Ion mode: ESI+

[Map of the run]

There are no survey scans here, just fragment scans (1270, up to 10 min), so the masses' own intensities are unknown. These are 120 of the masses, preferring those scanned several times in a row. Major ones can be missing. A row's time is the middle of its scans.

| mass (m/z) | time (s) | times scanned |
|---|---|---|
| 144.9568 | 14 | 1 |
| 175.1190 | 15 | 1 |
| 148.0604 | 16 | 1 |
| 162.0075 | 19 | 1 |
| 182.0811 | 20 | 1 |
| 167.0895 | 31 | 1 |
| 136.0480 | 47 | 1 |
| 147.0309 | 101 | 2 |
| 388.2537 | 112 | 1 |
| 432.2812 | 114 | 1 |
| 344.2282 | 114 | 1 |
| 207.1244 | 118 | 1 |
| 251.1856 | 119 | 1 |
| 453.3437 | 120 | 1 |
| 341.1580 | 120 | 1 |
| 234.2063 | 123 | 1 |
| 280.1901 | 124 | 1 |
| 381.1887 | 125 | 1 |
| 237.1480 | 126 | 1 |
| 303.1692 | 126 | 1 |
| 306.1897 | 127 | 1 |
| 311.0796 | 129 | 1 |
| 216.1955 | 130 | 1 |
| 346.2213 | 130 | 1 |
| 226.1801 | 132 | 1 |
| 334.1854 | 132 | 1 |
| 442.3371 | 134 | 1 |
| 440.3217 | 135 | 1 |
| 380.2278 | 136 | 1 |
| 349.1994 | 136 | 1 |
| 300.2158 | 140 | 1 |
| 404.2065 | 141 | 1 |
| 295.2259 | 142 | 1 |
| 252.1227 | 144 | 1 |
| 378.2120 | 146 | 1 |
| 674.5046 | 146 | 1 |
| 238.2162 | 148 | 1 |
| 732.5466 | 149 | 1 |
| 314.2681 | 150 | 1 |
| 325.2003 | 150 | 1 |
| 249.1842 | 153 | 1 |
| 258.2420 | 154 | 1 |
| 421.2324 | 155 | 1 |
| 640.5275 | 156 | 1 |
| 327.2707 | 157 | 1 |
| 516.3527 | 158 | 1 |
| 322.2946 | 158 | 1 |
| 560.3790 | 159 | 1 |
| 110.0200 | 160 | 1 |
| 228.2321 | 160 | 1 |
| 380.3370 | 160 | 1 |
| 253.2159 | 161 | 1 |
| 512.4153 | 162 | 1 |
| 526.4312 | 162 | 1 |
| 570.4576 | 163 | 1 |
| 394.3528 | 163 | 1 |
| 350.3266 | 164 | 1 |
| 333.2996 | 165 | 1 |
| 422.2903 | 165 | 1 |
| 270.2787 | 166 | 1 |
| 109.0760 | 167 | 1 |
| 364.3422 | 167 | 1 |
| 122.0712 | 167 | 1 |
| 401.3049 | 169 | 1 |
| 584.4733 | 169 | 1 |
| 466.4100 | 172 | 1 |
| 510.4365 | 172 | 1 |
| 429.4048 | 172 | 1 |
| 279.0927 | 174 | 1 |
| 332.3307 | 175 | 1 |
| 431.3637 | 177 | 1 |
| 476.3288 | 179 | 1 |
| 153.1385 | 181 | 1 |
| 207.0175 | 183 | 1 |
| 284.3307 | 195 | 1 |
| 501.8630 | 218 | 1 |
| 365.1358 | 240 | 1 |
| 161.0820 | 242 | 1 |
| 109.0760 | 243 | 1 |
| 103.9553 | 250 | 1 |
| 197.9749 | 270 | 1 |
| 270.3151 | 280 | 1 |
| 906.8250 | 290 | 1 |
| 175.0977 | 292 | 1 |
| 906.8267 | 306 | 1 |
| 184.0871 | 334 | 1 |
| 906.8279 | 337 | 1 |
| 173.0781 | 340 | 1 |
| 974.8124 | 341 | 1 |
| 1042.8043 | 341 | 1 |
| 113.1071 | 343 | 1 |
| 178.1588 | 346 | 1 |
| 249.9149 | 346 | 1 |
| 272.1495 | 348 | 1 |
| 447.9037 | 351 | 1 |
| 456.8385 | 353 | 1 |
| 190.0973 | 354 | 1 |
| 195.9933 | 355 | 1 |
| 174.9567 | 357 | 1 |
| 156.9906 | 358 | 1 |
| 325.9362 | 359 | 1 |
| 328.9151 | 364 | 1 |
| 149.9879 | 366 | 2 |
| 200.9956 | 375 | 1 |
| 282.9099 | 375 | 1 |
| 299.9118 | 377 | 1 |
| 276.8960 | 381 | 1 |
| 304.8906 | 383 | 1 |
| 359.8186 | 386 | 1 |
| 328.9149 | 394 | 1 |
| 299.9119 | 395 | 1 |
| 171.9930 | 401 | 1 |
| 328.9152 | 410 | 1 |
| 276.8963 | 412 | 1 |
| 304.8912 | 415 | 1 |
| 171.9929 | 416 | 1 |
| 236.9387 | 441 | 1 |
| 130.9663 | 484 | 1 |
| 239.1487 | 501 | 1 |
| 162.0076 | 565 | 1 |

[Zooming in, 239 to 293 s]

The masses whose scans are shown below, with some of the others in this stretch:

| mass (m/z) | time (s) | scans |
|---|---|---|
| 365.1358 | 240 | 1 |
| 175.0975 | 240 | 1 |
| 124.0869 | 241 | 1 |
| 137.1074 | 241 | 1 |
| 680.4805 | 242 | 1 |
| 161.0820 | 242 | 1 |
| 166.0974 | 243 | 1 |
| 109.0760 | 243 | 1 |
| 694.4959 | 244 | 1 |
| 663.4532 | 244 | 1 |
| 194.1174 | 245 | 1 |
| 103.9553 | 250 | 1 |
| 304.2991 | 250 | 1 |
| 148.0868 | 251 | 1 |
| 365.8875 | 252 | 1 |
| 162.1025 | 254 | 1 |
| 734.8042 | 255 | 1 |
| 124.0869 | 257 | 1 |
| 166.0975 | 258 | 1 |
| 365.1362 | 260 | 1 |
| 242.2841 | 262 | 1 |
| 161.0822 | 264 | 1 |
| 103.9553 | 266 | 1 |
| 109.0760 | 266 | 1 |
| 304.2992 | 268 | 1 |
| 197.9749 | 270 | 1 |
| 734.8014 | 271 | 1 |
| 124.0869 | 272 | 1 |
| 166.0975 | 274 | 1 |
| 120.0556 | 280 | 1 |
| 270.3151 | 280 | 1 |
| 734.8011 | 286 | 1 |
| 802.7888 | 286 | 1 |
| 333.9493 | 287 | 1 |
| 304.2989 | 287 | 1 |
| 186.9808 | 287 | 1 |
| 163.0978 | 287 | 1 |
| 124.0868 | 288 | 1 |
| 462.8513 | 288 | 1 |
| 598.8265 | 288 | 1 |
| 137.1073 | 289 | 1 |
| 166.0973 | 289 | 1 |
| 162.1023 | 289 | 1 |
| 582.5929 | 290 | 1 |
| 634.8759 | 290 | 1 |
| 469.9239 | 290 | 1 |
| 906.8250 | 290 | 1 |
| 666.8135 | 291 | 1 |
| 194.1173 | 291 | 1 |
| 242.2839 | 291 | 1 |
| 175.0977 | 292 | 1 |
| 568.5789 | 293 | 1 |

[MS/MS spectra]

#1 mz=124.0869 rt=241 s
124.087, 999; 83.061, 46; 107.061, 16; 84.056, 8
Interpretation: Ion formula C6H10N3+; adduct and structure open. Confidence 1.00.
Peak assignments:
124.087: C6H10N3+ precursor
107.061: C6H7N2+ loss of NH3
84.056: C3H6N3+ loss of C3H4
83.061: C4H7N2+ loss of C2H3N

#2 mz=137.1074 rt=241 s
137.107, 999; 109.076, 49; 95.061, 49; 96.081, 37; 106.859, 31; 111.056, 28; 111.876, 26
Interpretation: Ion formula C8H13N2+; adduct and structure open. Confidence 0.99.
Peak assignments:
137.107: C8H13N2+ precursor
109.076: C6H9N2+ loss of C2H4
96.081: C6H10N+ loss of C2H3N
95.061: C5H7N2+ loss of C3H6

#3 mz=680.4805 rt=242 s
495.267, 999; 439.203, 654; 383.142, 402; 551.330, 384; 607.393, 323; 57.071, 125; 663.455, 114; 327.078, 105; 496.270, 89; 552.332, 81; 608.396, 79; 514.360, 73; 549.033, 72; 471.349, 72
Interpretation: Likely Tris(2,4-di-tert-butylphenyl)phosphate, CC(C)(C)c1ccc(OP(=O)(Oc2ccc(C(C)(C)C)cc2C(C)(C)C)Oc2ccc(C(C)(C)C)cc2C(C)(C)C)c(C(C)(C)C)c1 (C42H63O4P, [M+NH4]+). Confidence 0.84. Class: Organic phosphoric acids and derivatives.
Candidates for C42H63O4P [M+NH4]+, with the chance of each:
Tris(2,4-di-tert-butylphenyl)phosphate, CC(C)(C)c1ccc(OP(=O)(Oc2ccc(C(C)(C)C)cc2C(C)(C)C)Oc2ccc(C(C)(C)C)cc2C(C)(C)C)c(C(C)(C)C)c1 (0.84)
none of these (0.16)
Peak assignments:
663.455: C42H64O4P+ loss of NH3
607.393: C38H56O4P+ loss of C4H11N
551.330: C34H48O4P+
495.267: C30H40O4P+
439.203: C26H32O4P+
383.142: C22H24O4P+
327.078: C18H16O4P+
57.071: C4H9+ (piece *C(C)(C)C)

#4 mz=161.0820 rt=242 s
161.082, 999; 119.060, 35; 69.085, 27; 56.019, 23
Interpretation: C8H9N4+; most likely C8H8N4 as [M+H]+. No structure assigned.

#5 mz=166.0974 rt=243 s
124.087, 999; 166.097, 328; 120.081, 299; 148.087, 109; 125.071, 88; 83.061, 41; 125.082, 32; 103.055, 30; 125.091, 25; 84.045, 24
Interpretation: C8H12N3O+; most likely C8H11N3O as [M+H]+. No structure assigned. Confidence 0.85.
Peak assignments:
166.097: C8H12N3O+ precursor
148.087: C8H10N3+ loss of H2O
125.071: C6H9N2O+ loss of C2H3N
124.087: C6H10N3+ loss of C2H2O
83.061: C4H7N2+ loss of C4H5NO

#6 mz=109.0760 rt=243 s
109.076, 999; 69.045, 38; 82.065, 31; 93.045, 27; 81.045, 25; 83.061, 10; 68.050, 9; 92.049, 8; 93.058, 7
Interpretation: Tentative composition C6H9N2+. Possibly formed in the source. Confidence 0.85.
Peak assignments:
109.076: C6H9N2+ precursor
93.058: C6H7N+•
93.045: C5H5N2+ loss of CH4
92.049: C6H6N+ loss of NH3
83.061: C4H7N2+ loss of C2H2
82.065: C5H8N+ loss of HCN
81.045: C4H5N2+ loss of C2H4
69.045: C3H5N2+ loss of C3H4
68.050: C4H6N+ loss of C2H3N

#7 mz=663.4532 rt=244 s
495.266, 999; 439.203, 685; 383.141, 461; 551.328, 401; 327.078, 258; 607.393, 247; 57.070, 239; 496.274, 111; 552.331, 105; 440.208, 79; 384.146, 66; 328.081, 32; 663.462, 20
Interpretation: Appears at about the same time as scan 3, and the two masses fit one molecule, C42H63O4P, as [M+NH4]+ there and [M+H]+ here. That would make the ion C42H64O4P+.
Peak assignments:
607.393: C38H56O4P+ loss of C4H8
551.328: C34H48O4P+
496.274: C30H41O4P+•
495.266: C30H40O4P+
439.203: C26H32O4P+
383.141: C22H24O4P+
327.078: C18H16O4P+
57.070: C4H9+

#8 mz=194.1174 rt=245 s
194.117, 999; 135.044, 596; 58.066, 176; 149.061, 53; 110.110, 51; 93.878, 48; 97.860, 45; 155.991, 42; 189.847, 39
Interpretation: C11H16NO2+; most likely C11H15NO2 as [M+H]+. No structure assigned. Confidence 0.94.
Candidates for C11H15NO2 [M+H]+, with the chance of each:
1,3-Benzodioxolylbutanamine, CCC(N)Cc1ccc2c(c1)OCO2 (0.09)
CNC(C)Cc1cccc(C(=O)O)c1 (in silico) (0.05)
none of these (0.86)
Peak assignments:
194.117: C11H16NO2+ precursor
135.044: C8H7O2+ loss of C3H9N
58.066: C3H8N+

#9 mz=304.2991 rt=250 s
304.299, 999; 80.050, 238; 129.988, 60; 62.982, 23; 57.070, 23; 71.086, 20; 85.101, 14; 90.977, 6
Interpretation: [M]+ of C21H38N: Cetylpyridinium, CCCCCCCCCCCCCCCC[n+]1ccccc1, or an isomer much like it. Confidence 0.92. Class: Pyridines and derivatives.
Peak assignments:
304.299: C21H38N+ precursor
85.101: C6H13+
80.050: C5H6N+
71.086: C5H11+
57.070: C4H9+

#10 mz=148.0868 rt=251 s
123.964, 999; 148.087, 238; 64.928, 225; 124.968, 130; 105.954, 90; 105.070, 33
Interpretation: Tentative composition C8H10N3+. Another ion of the same compound would help confirm this. Some main peaks are unassigned, so the spectrum may be mixed.

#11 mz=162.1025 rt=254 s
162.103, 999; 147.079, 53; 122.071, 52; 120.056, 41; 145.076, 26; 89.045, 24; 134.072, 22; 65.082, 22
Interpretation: C9H12N3+; most likely C9H11N3 as [M+H]+. No structure assigned. Confidence 0.93.
Candidates for C9H11N3 [M+H]+, with the chance of each:
7-methyl-7,8-dihydro-1,8-naphthyridin-2-amine, CC1C=Cc2ccc(N)nc2N1 (0.16)
5,6-dimethyl-1H-benzimidazol-2-amine, Cc1cc2nc(N)[nH]c2cc1C (0.06)
8-methyl-7,8-dihydroquinazolin-2-amine, CC1CC=Cc2cnc(N)nc21 (0.06)
none of these (0.72)
Peak assignments:
162.103: C9H12N3+ precursor
147.079: C8H9N3+•
145.076: C9H9N2+ loss of NH3
134.072: C7H8N3+ loss of C2H4
122.071: C6H8N3+ loss of C3H4
120.056: C6H6N3+ loss of C3H6

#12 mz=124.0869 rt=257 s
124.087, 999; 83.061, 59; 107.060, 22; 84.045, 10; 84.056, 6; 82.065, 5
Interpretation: Ion formula C6H10N3+; adduct and structure open. Confidence 1.00.
Peak assignments:
124.087: C6H10N3+ precursor
107.060: C6H7N2+ loss of NH3
84.056: C3H6N3+ loss of C3H4
83.061: C4H7N2+ loss of C2H3N
82.065: C5H8N+ loss of CH2N2

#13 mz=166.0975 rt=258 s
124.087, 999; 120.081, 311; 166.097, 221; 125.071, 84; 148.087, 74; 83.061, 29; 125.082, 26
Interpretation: C8H12N3O+; most likely C8H11N3O as [M+H]+. No structure assigned. Confidence 0.85.
Peak assignments:
166.097: C8H12N3O+ precursor
148.087: C8H10N3+ loss of H2O
125.071: C6H9N2O+ loss of C2H3N
124.087: C6H10N3+ loss of C2H2O

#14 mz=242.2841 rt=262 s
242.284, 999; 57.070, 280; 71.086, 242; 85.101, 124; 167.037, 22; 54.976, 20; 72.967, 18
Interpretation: Ion formula C16H36N+; adduct and structure open. Confidence 1.00. Class: Organonitrogen compounds.
Peak assignments:
242.284: C16H36N+ precursor
85.101: C6H13+
71.086: C5H11+
57.070: C4H9+

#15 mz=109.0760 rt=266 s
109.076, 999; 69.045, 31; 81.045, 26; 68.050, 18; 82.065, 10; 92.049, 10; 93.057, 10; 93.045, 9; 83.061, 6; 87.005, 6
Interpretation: Ion formula C6H9N2+; adduct and structure open. Confidence 1.00.
Peak assignments:
109.076: C6H9N2+ precursor
93.057: C6H7N+•
93.045: C5H5N2+ loss of CH4
92.049: C6H6N+ loss of NH3
83.061: C4H7N2+ loss of C2H2
82.065: C5H8N+ loss of HCN
81.045: C4H5N2+ loss of C2H4
69.045: C3H5N2+ loss of C3H4
68.050: C4H6N+ loss of C2H3N

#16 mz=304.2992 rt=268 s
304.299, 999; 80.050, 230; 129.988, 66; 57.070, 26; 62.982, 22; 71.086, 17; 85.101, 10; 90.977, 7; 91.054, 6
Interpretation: [M]+ of C21H38N: Cetylpyridinium, CCCCCCCCCCCCCCCC[n+]1ccccc1, or an isomer much like it. Confidence 0.93. Class: Pyridines and derivatives.
Peak assignments:
304.299: C21H38N+ precursor
85.101: C6H13+
80.050: C5H6N+
71.086: C5H11+
57.070: C4H9+

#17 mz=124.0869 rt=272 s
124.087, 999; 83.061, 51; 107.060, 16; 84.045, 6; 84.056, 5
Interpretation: Ion formula C6H10N3+; adduct and structure open. Confidence 1.00.
Peak assignments:
124.087: C6H10N3+ precursor
107.060: C6H7N2+ loss of NH3
84.056: C3H6N3+ loss of C3H4
83.061: C4H7N2+ loss of C2H3N

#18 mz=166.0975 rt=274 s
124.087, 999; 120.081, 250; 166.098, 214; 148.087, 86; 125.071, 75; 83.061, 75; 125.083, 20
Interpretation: C8H12N3O+; most likely C8H11N3O as [M+H]+. No structure assigned. Confidence 0.85.
Peak assignments:
166.098: C8H12N3O+ precursor
148.087: C8H10N3+ loss of H2O
125.071: C6H9N2O+ loss of C2H3N
124.087: C6H10N3+ loss of C2H2O
83.061: C4H7N2+ loss of C4H5NO

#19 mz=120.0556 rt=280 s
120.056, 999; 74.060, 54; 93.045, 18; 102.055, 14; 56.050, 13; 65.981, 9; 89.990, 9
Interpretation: C6H6N3+; most likely C6H5N3 as [M+H]+. No structure assigned.

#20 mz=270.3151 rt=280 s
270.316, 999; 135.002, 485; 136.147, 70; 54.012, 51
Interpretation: Tentative composition C18H40N+.

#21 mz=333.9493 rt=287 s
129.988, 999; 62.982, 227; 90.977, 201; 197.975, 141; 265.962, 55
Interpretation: Reads as inorganic or metal-containing ion. Confidence 0.80.

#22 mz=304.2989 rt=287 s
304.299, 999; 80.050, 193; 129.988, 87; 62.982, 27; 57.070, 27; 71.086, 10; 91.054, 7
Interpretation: [M]+ of C21H38N: Cetylpyridinium, CCCCCCCCCCCCCCCC[n+]1ccccc1, or an isomer much like it. Confidence 0.92. Class: Pyridines and derivatives.
Peak assignments:
304.299: C21H38N+ precursor
80.050: C5H6N+
71.086: C5H11+
57.070: C4H9+

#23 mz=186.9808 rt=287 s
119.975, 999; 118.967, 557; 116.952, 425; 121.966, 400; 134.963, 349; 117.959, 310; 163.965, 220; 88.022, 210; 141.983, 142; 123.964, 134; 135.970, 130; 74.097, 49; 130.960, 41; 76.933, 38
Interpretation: Reads as inorganic or metal-containing ion. Confidence 0.80.

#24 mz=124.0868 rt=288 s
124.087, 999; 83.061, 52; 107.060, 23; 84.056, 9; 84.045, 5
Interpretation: Ion formula C6H10N3+; adduct and structure open. Confidence 1.00.
Peak assignments:
124.087: C6H10N3+ precursor
107.060: C6H7N2+ loss of NH3
84.056: C3H6N3+ loss of C3H4
83.061: C4H7N2+ loss of C2H3N

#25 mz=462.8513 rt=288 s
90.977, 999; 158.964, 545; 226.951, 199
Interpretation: Probably not a sample metabolite as such: salt cluster ion, C4H8O10Cl2Na6K+. Confidence 0.87.

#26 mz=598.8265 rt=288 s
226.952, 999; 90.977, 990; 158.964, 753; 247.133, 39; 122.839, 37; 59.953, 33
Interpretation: Reads as inorganic or metal-containing ion. Confidence 0.80.

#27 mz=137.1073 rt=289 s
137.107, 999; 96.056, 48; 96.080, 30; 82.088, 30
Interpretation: Tentative composition C8H13N2+.

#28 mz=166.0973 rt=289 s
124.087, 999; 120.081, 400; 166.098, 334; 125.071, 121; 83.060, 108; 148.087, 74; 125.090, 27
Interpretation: C8H12N3O+; most likely C8H11N3O as [M+H]+. No structure assigned. Confidence 0.85.
Peak assignments:
166.098: C8H12N3O+ precursor
148.087: C8H10N3+ loss of H2O
125.071: C6H9N2O+ loss of C2H3N
124.087: C6H10N3+ loss of C2H2O
83.060: C4H7N2+ loss of C4H5NO

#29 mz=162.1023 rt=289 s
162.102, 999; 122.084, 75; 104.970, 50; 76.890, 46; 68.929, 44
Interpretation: C9H12N3+; most likely C9H11N3 as [M+H]+. No structure assigned.

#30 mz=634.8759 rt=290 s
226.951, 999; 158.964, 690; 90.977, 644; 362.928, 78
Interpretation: Reads as salt cluster ion. Confidence 0.80.

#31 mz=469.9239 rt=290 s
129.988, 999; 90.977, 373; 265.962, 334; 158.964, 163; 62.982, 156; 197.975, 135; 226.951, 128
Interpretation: Reads as inorganic or metal-containing ion. Confidence 0.80.

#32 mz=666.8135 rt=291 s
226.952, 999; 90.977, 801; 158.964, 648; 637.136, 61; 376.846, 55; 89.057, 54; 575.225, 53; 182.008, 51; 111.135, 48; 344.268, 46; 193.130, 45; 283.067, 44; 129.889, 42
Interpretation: Reads as inorganic or metal-containing ion. Confidence 0.80.

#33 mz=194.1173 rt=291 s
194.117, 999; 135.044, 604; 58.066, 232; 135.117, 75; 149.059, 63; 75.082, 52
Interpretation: C11H16NO2+; most likely C11H15NO2 as [M+H]+. No structure assigned. Confidence 0.92.
Candidates for C11H15NO2 [M+H]+, with the chance of each:
1,3-Benzodioxolylbutanamine, CCC(N)Cc1ccc2c(c1)OCO2 (0.18)
3-[[ethyl(methyl)amino]methyl]benzoic acid, CCN(C)Cc1cccc(C(=O)O)c1 (0.04)
none of these (0.78)
Peak assignments:
194.117: C11H16NO2+ precursor
135.117: C10H15+ loss of CHNO2
135.044: C8H7O2+ loss of C3H9N
58.066: C3H8N+

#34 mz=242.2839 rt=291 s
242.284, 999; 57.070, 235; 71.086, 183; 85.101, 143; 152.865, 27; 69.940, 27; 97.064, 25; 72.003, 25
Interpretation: Ion formula C16H36N+; adduct and structure open. Confidence 1.00. Class: Organonitrogen compounds.
Peak assignments:
242.284: C16H36N+ precursor
85.101: C6H13+
71.086: C5H11+
57.070: C4H9+

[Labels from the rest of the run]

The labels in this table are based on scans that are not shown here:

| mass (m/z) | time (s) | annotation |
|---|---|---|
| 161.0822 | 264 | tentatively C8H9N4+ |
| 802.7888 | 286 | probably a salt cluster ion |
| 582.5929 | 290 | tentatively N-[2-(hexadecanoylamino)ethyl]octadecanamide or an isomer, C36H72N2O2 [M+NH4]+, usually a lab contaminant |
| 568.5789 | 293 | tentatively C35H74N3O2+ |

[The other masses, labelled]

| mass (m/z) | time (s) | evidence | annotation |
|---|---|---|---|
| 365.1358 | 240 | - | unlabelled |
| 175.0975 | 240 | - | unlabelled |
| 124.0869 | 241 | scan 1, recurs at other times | C6H10N3+ (perhaps background, or a peak's tail) |
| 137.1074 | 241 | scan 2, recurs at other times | C8H13N2+ (perhaps background, or a peak's tail) |
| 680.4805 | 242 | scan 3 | likely Tris(2,4-di-tert-butylphenyl)phosphate, C42H63O4P [M+NH4]+, usually a lab contaminant |
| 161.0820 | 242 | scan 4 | probably C8H8N4 [M+H]+ |
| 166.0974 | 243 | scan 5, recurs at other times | probably C8H11N3O [M+H]+ (perhaps background, or a peak's tail) |
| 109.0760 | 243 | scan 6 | tentatively C6H9N2+ |
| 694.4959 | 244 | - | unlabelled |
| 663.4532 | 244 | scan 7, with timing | probably [M+H]+ of the molecule that gives 680.4805 (likely Tris(2,4-di-tert-butylphenyl)phosphate), usually a lab contaminant |
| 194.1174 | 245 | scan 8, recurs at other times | probably C11H15NO2 [M+H]+ (perhaps background, or a peak's tail) |
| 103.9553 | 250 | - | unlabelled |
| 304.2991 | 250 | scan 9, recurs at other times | Cetylpyridinium or an isomer, C21H38N [M]+, usually a lab contaminant (perhaps background, or a peak's tail) |
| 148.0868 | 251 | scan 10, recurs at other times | tentatively C8H10N3+ (the spectrum may be mixed) (perhaps background, or a peak's tail) |
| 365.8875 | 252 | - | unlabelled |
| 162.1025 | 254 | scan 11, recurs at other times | probably C9H11N3 [M+H]+ (perhaps background, or a peak's tail) |
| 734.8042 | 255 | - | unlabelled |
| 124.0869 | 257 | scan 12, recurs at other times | C6H10N3+ (perhaps background, or a peak's tail) |
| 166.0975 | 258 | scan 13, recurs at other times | probably C8H11N3O [M+H]+ (perhaps background, or a peak's tail) |
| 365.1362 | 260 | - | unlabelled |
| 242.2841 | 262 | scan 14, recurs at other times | C16H36N+ (perhaps background, or a peak's tail) |
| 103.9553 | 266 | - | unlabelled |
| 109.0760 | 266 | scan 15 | C6H9N2+ |
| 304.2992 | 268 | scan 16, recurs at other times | Cetylpyridinium or an isomer, C21H38N [M]+, usually a lab contaminant (perhaps background, or a peak's tail) |
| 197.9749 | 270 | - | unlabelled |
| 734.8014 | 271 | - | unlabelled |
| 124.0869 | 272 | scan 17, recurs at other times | C6H10N3+ (perhaps background, or a peak's tail) |
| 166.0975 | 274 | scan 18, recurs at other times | probably C8H11N3O [M+H]+ (perhaps background, or a peak's tail) |
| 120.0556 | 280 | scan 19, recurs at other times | probably C6H5N3 [M+H]+ (perhaps background, or a peak's tail) |
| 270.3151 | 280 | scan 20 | tentatively C18H40N+ |
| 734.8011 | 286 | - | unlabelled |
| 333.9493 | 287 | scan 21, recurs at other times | probably an inorganic or metal-containing ion (perhaps background, or a peak's tail) |
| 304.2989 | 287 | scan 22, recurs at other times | Cetylpyridinium or an isomer, C21H38N [M]+, usually a lab contaminant (perhaps background, or a peak's tail) |
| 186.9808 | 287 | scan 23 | probably an inorganic or metal-containing ion |
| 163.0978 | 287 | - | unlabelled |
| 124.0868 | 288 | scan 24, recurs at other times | C6H10N3+ (perhaps background, or a peak's tail) |
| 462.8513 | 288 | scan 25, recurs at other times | probably a salt cluster ion (perhaps background, or a peak's tail) |
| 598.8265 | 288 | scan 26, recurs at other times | probably an inorganic or metal-containing ion (perhaps background, or a peak's tail) |
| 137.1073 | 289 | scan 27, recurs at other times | tentatively C8H13N2+ (perhaps background, or a peak's tail) |
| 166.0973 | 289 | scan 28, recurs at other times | probably C8H11N3O [M+H]+ (perhaps background, or a peak's tail) |
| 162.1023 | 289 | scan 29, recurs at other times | probably C9H11N3 [M+H]+ (perhaps background, or a peak's tail) |
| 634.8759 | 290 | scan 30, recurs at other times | probably a salt cluster ion (perhaps background, or a peak's tail) |
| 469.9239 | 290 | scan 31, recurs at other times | probably an inorganic or metal-containing ion (perhaps background, or a peak's tail) |
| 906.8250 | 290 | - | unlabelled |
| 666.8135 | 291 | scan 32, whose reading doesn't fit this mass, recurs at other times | unlabelled (perhaps background, or a peak's tail) |
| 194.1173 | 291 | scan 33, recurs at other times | probably C11H15NO2 [M+H]+ (perhaps background, or a peak's tail) |
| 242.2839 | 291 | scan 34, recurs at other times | C16H36N+ (perhaps background, or a peak's tail) |
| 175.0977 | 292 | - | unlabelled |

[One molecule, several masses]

- At 242 s, 2 masses probably come from one molecule, likely Tris(2,4-di-tert-butylphenyl)phosphate (C42H63O4P), usually a lab contaminant: 680.4805 [M+NH4]+ and 663.4532 [M+H]+.